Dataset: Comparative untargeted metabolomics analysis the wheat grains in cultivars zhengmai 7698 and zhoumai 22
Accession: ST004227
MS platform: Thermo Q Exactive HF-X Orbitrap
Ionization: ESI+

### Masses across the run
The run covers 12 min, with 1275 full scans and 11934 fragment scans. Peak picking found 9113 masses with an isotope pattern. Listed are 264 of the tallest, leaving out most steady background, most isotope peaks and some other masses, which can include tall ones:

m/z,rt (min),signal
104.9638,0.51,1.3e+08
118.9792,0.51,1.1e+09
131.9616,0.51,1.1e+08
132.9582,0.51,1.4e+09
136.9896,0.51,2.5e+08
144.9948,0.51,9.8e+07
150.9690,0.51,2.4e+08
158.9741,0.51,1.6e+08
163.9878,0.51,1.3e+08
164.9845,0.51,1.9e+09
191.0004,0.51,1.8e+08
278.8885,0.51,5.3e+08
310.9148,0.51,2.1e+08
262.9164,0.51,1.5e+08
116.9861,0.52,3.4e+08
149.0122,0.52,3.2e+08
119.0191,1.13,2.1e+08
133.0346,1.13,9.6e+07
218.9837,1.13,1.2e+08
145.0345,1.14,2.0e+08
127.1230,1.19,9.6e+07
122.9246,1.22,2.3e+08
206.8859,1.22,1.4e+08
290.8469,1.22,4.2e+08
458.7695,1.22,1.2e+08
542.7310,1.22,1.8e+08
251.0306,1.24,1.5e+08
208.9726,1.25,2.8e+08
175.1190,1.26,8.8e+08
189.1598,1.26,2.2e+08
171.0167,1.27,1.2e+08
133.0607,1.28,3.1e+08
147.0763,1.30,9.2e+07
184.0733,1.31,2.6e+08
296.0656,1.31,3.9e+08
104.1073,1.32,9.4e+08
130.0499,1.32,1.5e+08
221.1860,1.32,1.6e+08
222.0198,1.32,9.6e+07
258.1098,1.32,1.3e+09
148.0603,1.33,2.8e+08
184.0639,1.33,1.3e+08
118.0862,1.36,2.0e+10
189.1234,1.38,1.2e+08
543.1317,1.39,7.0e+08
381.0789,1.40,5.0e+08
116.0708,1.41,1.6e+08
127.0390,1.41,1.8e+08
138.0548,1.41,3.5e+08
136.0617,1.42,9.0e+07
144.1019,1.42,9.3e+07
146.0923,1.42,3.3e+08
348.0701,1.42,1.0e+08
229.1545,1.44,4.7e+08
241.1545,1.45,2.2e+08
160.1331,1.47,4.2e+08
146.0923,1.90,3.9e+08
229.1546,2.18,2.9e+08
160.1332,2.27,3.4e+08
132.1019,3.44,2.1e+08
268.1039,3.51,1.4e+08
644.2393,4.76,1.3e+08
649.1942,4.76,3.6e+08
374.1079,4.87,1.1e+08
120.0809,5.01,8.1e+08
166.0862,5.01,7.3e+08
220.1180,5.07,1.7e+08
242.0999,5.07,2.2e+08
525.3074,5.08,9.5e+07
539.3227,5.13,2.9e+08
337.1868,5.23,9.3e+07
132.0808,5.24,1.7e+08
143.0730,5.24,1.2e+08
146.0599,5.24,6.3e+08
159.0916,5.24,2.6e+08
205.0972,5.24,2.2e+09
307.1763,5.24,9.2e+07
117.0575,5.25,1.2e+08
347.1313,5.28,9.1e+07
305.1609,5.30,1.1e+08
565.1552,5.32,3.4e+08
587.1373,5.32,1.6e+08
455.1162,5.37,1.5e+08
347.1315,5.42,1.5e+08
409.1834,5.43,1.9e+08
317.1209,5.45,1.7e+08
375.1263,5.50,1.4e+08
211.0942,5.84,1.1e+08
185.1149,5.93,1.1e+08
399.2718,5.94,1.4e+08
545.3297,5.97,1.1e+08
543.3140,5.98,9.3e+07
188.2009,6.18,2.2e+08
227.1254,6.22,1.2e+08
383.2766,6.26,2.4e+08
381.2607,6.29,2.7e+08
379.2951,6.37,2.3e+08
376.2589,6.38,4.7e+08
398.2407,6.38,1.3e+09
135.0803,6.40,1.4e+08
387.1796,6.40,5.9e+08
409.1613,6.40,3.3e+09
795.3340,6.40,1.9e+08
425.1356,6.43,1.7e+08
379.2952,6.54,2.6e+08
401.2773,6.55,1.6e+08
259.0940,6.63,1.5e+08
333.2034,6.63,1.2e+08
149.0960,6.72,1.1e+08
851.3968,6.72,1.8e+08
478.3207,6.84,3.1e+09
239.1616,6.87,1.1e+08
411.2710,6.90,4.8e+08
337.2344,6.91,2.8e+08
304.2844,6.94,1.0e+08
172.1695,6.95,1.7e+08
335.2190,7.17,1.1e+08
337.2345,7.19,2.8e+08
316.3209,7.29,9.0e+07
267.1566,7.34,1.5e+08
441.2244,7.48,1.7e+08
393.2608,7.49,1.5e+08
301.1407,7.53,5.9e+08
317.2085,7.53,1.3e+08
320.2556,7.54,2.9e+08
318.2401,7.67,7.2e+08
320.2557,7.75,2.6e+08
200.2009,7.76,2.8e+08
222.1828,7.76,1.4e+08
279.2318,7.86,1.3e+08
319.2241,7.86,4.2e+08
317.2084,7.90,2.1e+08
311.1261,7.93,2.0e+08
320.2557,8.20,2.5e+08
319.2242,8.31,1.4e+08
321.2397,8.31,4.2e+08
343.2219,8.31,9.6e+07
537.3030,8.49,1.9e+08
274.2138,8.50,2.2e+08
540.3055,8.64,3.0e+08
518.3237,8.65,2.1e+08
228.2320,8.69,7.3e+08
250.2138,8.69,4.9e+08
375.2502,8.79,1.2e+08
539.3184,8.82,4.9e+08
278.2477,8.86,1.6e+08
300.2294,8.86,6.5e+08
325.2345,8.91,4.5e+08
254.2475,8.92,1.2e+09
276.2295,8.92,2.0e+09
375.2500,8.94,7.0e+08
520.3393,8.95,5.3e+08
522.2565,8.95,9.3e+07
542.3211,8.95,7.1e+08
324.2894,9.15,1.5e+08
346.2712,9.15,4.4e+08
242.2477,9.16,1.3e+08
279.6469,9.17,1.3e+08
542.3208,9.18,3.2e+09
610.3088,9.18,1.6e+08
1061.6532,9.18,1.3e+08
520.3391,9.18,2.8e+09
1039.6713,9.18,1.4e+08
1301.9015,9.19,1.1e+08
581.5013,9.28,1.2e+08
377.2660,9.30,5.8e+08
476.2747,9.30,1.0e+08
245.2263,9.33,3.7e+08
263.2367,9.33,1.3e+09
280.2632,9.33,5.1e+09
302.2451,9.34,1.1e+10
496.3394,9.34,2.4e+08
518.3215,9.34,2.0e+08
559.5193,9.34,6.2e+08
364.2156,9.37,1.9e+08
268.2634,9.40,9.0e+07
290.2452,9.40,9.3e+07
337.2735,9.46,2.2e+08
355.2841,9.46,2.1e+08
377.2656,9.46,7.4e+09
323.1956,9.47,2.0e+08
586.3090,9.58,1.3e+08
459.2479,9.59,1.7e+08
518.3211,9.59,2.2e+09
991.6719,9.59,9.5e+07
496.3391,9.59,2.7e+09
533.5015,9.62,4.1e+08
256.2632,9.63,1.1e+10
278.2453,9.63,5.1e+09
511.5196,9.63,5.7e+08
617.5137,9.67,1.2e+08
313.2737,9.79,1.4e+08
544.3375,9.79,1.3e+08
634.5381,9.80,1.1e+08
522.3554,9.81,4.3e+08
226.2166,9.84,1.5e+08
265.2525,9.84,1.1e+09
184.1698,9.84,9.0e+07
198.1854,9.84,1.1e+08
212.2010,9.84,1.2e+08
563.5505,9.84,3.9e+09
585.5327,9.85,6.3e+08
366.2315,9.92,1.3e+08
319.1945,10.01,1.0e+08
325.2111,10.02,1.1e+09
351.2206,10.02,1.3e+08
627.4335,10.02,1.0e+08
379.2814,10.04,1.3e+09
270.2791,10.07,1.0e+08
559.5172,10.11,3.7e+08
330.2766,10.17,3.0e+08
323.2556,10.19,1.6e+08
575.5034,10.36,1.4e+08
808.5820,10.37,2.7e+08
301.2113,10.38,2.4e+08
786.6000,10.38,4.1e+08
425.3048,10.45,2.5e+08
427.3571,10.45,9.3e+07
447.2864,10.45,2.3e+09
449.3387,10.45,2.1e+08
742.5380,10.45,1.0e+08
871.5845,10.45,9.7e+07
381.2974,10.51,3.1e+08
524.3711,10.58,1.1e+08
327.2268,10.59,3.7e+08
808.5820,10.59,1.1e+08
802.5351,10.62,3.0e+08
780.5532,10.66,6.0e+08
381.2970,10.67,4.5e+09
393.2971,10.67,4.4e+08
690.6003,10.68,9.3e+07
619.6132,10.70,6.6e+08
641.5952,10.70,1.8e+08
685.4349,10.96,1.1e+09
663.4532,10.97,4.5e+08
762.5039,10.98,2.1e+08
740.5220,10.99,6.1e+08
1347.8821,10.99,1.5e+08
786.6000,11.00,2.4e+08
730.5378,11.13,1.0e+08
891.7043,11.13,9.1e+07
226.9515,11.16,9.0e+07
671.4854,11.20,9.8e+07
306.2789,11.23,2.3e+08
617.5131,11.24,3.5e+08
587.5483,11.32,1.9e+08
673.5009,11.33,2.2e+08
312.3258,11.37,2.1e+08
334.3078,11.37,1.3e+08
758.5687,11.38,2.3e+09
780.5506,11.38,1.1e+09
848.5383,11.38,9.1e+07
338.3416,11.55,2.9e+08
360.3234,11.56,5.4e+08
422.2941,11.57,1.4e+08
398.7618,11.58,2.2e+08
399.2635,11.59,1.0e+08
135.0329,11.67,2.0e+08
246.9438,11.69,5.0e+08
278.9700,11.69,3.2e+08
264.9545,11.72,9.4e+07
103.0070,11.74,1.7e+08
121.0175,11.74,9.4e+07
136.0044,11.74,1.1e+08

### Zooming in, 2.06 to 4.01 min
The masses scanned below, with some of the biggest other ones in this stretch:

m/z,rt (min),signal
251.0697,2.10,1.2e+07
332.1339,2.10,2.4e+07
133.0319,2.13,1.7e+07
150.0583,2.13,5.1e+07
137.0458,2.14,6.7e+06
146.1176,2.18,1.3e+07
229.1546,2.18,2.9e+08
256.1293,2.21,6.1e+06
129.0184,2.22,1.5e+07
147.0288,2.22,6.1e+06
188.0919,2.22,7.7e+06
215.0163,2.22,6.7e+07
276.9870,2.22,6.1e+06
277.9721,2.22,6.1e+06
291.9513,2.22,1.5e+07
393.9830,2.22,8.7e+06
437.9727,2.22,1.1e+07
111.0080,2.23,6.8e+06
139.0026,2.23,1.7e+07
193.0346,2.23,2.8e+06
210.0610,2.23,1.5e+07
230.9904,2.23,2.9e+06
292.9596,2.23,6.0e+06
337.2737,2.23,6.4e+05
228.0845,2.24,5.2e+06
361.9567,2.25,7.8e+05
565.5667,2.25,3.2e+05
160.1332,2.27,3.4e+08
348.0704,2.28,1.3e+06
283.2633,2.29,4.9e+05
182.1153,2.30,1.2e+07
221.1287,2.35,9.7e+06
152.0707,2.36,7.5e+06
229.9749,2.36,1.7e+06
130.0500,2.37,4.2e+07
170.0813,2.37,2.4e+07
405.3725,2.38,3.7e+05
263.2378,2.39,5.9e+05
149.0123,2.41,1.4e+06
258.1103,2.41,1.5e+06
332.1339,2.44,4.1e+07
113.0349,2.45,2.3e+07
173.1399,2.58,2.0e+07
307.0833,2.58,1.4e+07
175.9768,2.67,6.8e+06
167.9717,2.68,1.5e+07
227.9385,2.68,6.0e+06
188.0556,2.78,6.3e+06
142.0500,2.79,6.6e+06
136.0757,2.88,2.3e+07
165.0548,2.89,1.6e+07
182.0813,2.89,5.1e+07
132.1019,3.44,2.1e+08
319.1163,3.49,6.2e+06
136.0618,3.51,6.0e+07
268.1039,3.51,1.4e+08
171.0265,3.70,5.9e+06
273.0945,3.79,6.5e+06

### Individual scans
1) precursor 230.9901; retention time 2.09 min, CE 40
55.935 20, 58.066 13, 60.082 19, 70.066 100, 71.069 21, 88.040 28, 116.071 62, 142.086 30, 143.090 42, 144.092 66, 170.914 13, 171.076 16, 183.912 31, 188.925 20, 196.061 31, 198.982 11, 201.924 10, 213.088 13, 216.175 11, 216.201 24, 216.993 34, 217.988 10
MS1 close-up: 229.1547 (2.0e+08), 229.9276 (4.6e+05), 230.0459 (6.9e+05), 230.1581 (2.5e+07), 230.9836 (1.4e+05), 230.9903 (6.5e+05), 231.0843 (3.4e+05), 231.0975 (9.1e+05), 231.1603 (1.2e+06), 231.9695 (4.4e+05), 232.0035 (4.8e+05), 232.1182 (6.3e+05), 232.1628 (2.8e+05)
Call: No formula scored well. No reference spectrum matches. The spectrum may be mixed.

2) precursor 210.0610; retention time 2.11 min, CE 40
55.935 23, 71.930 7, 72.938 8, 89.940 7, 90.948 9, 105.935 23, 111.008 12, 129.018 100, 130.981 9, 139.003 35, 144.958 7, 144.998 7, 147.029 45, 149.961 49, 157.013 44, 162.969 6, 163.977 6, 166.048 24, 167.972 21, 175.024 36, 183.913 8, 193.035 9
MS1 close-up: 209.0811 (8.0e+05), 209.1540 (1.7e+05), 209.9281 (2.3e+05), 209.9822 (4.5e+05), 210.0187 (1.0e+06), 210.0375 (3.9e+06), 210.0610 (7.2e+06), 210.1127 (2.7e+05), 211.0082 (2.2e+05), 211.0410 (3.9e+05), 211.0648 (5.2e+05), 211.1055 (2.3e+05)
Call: Neutral losses: H2O + NH3 to 175.024. Tentatively Citric acid, O=C(O)CC(O)(CC(=O)O)C(=O)O or a related isomer (C6H8O7, [M+NH4]+). Confidence 0.63.
Structure candidates for C6H8O7 [M+NH4]+, most likely first: 0.26 Citric acid, O=C(O)CC(O)(CC(=O)O)C(=O)O; 0.74 other

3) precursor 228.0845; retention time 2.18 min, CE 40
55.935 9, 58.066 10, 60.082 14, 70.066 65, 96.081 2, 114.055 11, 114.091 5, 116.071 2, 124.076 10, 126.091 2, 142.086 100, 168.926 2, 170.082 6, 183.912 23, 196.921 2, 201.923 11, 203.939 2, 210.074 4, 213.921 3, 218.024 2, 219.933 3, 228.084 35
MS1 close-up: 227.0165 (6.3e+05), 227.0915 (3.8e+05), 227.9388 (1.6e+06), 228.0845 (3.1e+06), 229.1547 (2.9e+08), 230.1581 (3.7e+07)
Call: Ion formula C8H15NNaO5+; adduct and structure open. Another ion of the same compound would help confirm this. Confidence 0.90.

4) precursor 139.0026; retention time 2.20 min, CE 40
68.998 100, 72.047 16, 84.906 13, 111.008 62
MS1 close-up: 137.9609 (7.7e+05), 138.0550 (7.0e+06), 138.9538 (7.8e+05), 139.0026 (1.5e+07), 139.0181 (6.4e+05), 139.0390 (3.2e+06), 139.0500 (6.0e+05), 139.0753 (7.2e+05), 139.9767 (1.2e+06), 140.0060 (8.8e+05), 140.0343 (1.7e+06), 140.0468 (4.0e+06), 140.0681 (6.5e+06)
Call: Ion formula C6H3O4+; adduct and structure open. Confidence 0.95.
Structure candidates for C6H2O4 [M+H]+, most likely first: 0.08 cyclohex-5-ene-1,2,3,4-tetrone, O=c1ccc(=O)c(=O)c1=O; 0.04 3,7-dioxatricyclo[4.1.1.02,4]octa-1,4,6(8)-triene-5,8-diol, Oc1c2c(O)c3c(c1O2)O3; 0.04 3-hydroxy-7-oxabicyclo[4.1.0]hepta-1(6),3-diene-2,5-dione, O=c1cc(O)c(=O)c2oc1=2; 0.84 other

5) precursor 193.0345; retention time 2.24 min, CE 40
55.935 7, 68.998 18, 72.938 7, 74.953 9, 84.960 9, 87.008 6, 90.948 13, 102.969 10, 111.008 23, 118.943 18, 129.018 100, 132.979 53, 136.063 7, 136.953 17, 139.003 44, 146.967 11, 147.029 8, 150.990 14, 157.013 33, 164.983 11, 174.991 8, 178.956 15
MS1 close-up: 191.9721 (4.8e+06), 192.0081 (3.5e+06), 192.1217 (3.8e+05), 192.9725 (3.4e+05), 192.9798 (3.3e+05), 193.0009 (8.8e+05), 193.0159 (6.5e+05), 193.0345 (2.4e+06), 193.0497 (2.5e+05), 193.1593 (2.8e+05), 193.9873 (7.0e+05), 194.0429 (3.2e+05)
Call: Comes out with scan 2, and together they fit one molecule, C6H8O7, as [M+NH4]+ there and [M+H]+ here. That would make the ion C6H9O7+.
Structure candidates for C6H8O7 [M+H]+, most likely first: 0.26 Citric acid, O=C(O)CC(O)(CC(=O)O)C(=O)O; 0.04 2-(dioxiran-3-ylmethyl)-2-hydroxybutanedioic acid, O=C(O)CC(O)(CC1OO1)C(=O)O; 0.70 other

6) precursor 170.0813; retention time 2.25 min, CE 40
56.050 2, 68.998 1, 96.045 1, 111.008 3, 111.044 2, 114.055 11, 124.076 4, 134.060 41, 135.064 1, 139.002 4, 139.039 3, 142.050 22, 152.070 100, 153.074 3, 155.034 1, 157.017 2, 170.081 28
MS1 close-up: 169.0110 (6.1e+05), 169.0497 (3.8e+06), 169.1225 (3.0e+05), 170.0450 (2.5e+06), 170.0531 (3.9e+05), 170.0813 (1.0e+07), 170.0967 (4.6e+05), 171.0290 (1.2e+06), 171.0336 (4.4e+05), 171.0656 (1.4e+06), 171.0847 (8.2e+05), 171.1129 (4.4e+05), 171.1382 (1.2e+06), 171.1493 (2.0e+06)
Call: Neutral losses: H2O to 152.070, C2H4 to 142.050, 2 H2O to 134.060. [M+H]+ of C8H11NO3, probably pyridoxine, Cc1ncc(CO)c(CO)c1O. Confidence 0.87.
Structure candidates for C8H11NO3 [M+H]+, most likely first: 0.87 pyridoxine, Cc1ncc(CO)c(CO)c1O; 0.13 other

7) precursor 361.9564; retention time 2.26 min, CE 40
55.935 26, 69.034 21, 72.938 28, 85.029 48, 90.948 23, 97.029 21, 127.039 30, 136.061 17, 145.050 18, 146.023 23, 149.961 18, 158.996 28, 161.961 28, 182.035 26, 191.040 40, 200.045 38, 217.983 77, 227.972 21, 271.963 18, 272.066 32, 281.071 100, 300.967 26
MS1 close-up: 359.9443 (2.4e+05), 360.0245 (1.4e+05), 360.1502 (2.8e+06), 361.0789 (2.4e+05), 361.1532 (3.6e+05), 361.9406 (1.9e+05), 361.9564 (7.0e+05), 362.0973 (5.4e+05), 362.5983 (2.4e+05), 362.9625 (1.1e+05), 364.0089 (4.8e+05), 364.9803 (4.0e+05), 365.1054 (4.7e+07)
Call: By mass alone: 145.050 C6H9O4+, 97.029 C5H5O2+, 85.029 C4H5O2+, 69.034 C4H5O+. No formula scored well. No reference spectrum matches. The spectrum may be mixed.

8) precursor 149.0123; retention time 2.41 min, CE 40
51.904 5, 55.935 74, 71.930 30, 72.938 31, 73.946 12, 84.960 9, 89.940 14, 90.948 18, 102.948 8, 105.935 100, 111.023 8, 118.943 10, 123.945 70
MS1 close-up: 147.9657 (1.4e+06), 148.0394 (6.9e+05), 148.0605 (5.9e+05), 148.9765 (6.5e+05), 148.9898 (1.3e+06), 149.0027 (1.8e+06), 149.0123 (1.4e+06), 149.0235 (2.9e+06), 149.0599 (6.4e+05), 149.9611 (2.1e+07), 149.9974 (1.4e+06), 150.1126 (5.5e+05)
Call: Likely inorganic or metal-containing ion. Confidence 0.80. The spectrum may be mixed.

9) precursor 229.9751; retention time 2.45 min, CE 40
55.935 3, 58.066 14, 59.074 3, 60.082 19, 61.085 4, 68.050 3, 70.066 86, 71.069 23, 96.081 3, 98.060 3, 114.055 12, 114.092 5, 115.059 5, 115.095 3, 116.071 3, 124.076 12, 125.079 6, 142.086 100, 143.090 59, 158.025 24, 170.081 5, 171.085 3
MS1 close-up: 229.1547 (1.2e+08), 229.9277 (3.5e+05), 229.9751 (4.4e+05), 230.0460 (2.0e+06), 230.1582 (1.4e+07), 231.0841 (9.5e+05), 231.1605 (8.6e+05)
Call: No formula scored well. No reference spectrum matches. The spectrum may be mixed.

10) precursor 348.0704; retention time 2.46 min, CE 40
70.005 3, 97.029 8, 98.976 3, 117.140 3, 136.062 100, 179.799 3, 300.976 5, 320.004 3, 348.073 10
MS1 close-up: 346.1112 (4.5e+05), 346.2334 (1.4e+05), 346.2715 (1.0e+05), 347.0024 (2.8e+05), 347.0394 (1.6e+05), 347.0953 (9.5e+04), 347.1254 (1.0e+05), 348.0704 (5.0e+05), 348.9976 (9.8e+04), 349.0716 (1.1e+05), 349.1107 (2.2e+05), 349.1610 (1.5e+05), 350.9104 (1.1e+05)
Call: Best ion formula, uncertain: C10H15N5O7P+. Confidence 0.78.
Structure candidates for C10H14N5O7P [M+H]+, most likely first: 0.21 adenosine 5'-monophosphate, Nc1ncnc2c1ncn2C1OC(COP(=O)(O)O)C(O)C1O; 0.05 2'-Adenylic acid, Nc1ncnc2c1ncn2C1OC(CO)C(O)C1OP(=O)(O)O; 0.74 other

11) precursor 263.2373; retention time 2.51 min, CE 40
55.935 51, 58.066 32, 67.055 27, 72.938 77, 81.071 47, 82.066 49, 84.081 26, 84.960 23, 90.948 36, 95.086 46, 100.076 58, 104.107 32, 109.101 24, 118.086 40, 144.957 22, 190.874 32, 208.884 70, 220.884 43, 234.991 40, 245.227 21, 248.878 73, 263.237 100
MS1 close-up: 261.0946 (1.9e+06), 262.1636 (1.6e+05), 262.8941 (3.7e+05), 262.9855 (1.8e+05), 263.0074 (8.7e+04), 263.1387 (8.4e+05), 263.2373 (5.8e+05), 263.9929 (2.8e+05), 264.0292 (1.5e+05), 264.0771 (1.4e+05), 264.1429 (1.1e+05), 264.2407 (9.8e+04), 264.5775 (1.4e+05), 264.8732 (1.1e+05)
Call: By mass alone: 109.101 C8H13+, 95.086 C7H11+, 81.071 C6H9+, 67.055 C5H7+, 58.066 C3H8N+. No formula scored well. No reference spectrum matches. The spectrum may be mixed.

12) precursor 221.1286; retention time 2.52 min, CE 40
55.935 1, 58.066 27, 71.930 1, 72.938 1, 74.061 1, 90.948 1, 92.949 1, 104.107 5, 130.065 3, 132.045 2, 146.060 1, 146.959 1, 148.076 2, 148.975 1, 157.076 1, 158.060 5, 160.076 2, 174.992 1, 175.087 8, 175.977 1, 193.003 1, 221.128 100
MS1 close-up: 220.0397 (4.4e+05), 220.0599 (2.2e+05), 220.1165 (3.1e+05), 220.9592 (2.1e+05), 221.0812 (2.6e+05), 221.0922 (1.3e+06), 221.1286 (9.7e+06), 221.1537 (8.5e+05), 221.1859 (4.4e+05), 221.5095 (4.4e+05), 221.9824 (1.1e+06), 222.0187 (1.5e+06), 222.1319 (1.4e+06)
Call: Neutral losses: C2H6O to 175.087, C3H9NO2 to 130.065. C12H17N2O2+; most likely C12H16N2O2 as [M+H]+. No structure assigned. Confidence 0.77.
Structure candidates for C12H16N2O2 [M+H]+, most likely first: 0.46 O=c1cccc2n1CC1CC2CN(CO)C1; 0.03 C[N+]1([O-])CC2CC(C1)c1cccc(=O)n1C2; 0.51 other

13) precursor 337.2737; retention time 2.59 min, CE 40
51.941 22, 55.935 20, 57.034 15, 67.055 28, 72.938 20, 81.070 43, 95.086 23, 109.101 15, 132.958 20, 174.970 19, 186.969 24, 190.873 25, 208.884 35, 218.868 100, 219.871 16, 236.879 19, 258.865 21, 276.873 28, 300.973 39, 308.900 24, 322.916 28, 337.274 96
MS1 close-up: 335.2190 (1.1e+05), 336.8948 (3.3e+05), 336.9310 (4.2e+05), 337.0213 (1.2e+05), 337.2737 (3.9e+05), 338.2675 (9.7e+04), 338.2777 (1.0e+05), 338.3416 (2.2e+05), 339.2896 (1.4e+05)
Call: Best ion formula, uncertain: C21H37O3+. Some main peaks are unassigned, so the spectrum may be mixed. The spectrum may be mixed.

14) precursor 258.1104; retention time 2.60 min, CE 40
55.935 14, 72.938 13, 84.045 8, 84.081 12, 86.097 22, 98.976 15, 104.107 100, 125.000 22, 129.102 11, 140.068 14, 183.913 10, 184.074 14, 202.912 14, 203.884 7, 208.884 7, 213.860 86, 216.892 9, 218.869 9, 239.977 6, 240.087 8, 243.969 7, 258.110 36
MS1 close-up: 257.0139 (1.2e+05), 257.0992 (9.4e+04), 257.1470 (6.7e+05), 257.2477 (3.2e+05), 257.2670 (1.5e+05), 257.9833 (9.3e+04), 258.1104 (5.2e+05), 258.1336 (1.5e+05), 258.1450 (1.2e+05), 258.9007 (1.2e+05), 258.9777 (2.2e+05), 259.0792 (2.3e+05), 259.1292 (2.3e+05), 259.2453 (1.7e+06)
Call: Ion formula C8H21NO6P+; adduct and structure open.

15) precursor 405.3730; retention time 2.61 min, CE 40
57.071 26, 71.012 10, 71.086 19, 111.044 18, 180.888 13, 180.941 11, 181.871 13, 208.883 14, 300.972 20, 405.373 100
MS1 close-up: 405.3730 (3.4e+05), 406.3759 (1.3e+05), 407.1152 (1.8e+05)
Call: Best ion formula, uncertain: C27H49O2+. Confidence 0.51.
Structure candidates for C27H48O2 [M+H]+, most likely first: 0.27 4-henicosoxyphenol, CCCCCCCCCCCCCCCCCCCCCOc1ccc(O)cc1; 0.04 3,4,5-triheptylbenzene-1,2-diol, CCCCCCCc1cc(O)c(O)c(CCCCCCC)c1CCCCCCC; 0.03 3-henicosoxyphenol, CCCCCCCCCCCCCCCCCCCCCOc1cccc(O)c1; 0.66 other

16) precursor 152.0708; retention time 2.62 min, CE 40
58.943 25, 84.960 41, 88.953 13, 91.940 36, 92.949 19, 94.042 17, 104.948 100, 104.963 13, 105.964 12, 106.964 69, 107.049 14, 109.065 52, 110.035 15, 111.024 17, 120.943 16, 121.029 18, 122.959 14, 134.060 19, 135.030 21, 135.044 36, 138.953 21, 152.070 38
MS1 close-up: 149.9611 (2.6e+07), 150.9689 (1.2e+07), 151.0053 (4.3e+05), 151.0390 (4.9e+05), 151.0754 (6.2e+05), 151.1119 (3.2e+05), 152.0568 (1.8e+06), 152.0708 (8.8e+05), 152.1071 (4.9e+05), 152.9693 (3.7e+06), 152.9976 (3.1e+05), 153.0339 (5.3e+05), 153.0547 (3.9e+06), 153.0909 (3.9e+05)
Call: This mass peaks at the same time as that of scan 6, which has this ion among its fragments, so it may be a piece formed before the scan. Without that clue: Neutral losses: NH3 to 135.044, HNCO to 109.065. Ion formula C8H10NO2+; adduct and structure open. Possibly formed in the source. The spectrum may be mixed.

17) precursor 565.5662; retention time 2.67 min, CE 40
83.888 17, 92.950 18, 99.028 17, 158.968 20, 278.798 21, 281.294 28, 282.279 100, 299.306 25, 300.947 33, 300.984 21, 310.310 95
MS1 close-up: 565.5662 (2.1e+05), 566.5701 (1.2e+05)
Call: Best ion formula, uncertain: C36H73N2O2+. This scan alone may not settle the call.

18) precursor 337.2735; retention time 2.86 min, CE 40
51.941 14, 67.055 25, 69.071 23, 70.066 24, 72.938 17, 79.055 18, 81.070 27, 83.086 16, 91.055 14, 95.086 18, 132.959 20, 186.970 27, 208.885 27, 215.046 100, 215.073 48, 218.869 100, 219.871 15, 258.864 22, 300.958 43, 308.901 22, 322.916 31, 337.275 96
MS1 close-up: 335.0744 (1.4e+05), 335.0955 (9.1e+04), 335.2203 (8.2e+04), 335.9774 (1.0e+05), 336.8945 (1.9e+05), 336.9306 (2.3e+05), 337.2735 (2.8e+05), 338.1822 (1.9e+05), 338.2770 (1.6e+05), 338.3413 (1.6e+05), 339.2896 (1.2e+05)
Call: By mass alone: 81.070 C6H9+, 79.055 C6H7+, 70.066 C4H8N+, 69.071 C5H9+, 67.055 C5H7+. No formula scored well. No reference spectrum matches. The spectrum may be mixed.

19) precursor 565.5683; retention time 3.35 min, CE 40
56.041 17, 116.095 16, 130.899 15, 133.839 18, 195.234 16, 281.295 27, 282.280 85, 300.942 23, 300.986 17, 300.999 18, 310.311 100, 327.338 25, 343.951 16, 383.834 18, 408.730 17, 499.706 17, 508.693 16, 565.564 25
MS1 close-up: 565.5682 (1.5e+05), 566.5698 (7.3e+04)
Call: Ion formula C36H73N2O2+; adduct and structure open. This scan alone may not settle the call.

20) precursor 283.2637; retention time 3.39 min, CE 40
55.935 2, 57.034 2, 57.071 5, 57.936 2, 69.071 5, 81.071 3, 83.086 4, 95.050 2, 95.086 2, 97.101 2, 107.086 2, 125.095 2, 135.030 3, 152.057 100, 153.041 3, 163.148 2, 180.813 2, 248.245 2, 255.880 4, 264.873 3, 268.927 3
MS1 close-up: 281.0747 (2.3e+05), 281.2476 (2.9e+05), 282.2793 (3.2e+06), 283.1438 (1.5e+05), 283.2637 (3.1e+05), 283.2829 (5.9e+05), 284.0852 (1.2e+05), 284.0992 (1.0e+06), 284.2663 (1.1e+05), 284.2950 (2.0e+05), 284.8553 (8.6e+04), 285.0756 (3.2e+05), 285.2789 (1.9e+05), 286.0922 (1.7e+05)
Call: By mass alone: 69.071 C5H9+, 57.071 C4H9+. No formula scored well. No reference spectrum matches. The spectrum may be mixed.

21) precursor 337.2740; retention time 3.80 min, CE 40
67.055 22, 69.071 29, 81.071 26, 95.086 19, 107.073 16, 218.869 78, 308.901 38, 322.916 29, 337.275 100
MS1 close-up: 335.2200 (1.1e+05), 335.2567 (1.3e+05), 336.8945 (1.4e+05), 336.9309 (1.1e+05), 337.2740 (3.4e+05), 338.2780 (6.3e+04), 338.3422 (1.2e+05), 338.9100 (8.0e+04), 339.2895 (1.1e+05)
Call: Ion formula C21H37O3+; adduct and structure open.

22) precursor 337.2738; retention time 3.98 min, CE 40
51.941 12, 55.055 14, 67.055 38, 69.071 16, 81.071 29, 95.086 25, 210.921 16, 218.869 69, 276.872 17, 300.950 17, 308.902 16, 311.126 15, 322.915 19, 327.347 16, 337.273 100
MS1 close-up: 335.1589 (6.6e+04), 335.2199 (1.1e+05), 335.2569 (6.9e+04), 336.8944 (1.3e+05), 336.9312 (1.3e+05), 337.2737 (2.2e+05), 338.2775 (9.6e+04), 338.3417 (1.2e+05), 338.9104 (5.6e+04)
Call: Ion formula C21H37O3+; adduct and structure open. The spectrum may be mixed.

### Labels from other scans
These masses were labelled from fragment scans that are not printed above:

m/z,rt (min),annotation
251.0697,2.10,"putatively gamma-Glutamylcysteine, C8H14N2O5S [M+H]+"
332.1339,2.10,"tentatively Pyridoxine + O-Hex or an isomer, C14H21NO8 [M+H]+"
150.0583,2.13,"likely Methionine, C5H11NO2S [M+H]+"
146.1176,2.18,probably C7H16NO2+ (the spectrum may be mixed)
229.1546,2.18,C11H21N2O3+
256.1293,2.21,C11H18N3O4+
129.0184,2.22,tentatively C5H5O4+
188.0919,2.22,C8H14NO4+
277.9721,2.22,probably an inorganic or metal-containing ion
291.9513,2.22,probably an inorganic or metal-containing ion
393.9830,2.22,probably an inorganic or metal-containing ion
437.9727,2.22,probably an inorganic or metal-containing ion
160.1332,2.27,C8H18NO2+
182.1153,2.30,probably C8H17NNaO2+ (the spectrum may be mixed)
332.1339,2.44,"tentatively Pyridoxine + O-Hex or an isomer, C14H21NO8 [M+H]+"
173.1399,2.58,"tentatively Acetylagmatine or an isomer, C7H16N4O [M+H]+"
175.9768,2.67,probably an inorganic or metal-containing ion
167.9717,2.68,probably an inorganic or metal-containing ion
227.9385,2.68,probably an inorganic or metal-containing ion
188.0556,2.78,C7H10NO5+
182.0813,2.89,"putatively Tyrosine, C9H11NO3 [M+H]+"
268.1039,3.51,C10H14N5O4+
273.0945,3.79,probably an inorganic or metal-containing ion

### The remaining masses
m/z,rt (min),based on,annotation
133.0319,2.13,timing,probably [M+H-NH3]+ of the molecule that gives 150.0583 (likely Methionine)
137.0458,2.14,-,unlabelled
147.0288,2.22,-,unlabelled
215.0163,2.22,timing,probably [M+Na]+ of the molecule that gives 210.0610 (tentatively Citric acid or an isomer)
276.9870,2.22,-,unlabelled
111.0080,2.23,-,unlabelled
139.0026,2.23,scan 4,C6H3O4+
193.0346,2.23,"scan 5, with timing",probably [M+H]+ of the molecule that gives 210.0610 (tentatively Citric acid or an isomer)
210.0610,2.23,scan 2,"tentatively Citric acid or an isomer, C6H8O7 [M+NH4]+"
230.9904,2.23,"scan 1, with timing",probably [M+K]+ of the molecule that gives 210.0610 (tentatively Citric acid or an isomer)
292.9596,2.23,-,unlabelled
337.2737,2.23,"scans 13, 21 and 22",tentatively C21H37O3+ (the spectrum may be mixed)
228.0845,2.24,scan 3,probably C8H15NNaO5+
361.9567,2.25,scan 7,unlabelled
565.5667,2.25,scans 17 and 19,tentatively C36H73N2O2+
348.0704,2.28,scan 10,tentatively C10H15N5O7P+
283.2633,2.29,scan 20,unlabelled
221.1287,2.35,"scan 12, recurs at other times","probably C12H16N2O2 [M+H]+ (perhaps background, or a peak's tail)"
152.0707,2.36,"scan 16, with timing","C8H10NO2+, probably an in-source fragment of the molecule that gives 170.0813 (likely pyridoxine)"
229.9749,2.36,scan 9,unlabelled
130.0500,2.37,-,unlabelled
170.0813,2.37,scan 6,"likely pyridoxine, C8H11NO3 [M+H]+"
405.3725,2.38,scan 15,tentatively C27H49O2+
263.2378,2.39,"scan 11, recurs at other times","unlabelled (perhaps background, or a peak's tail)"
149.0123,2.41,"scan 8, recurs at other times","probably an inorganic or metal-containing ion (perhaps background, or a peak's tail)"
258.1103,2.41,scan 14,probably C8H21NO6P+
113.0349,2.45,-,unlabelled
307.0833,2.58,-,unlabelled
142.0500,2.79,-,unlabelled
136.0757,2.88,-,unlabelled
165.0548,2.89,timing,probably [M+H-NH3]+ of the molecule that gives 182.0813 (putatively Tyrosine)
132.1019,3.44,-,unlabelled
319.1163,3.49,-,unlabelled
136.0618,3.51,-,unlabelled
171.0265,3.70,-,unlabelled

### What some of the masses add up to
- At 2.13 min, 2 masses probably come from one molecule, likely Methionine (C5H11NO2S): 150.0583 [M+H]+ and 133.0319 [M+H-NH3]+.
- At 2.23 min, 4 masses probably come from one molecule, tentatively Citric acid or an isomer (C6H8O7): 210.0610 [M+NH4]+, 193.0346 [M+H]+, 215.0163 [M+Na]+ and 230.9904 [M+K]+.
- At 2.37 min, 2 masses probably come from one molecule, likely pyridoxine (C8H11NO3): 170.0813 [M+H]+ and 152.0707 fragment.
- At 2.89 min, 2 masses probably come from one molecule, putatively Tyrosine (C9H11NO3): 182.0813 [M+H]+ and 165.0548 [M+H-NH3]+.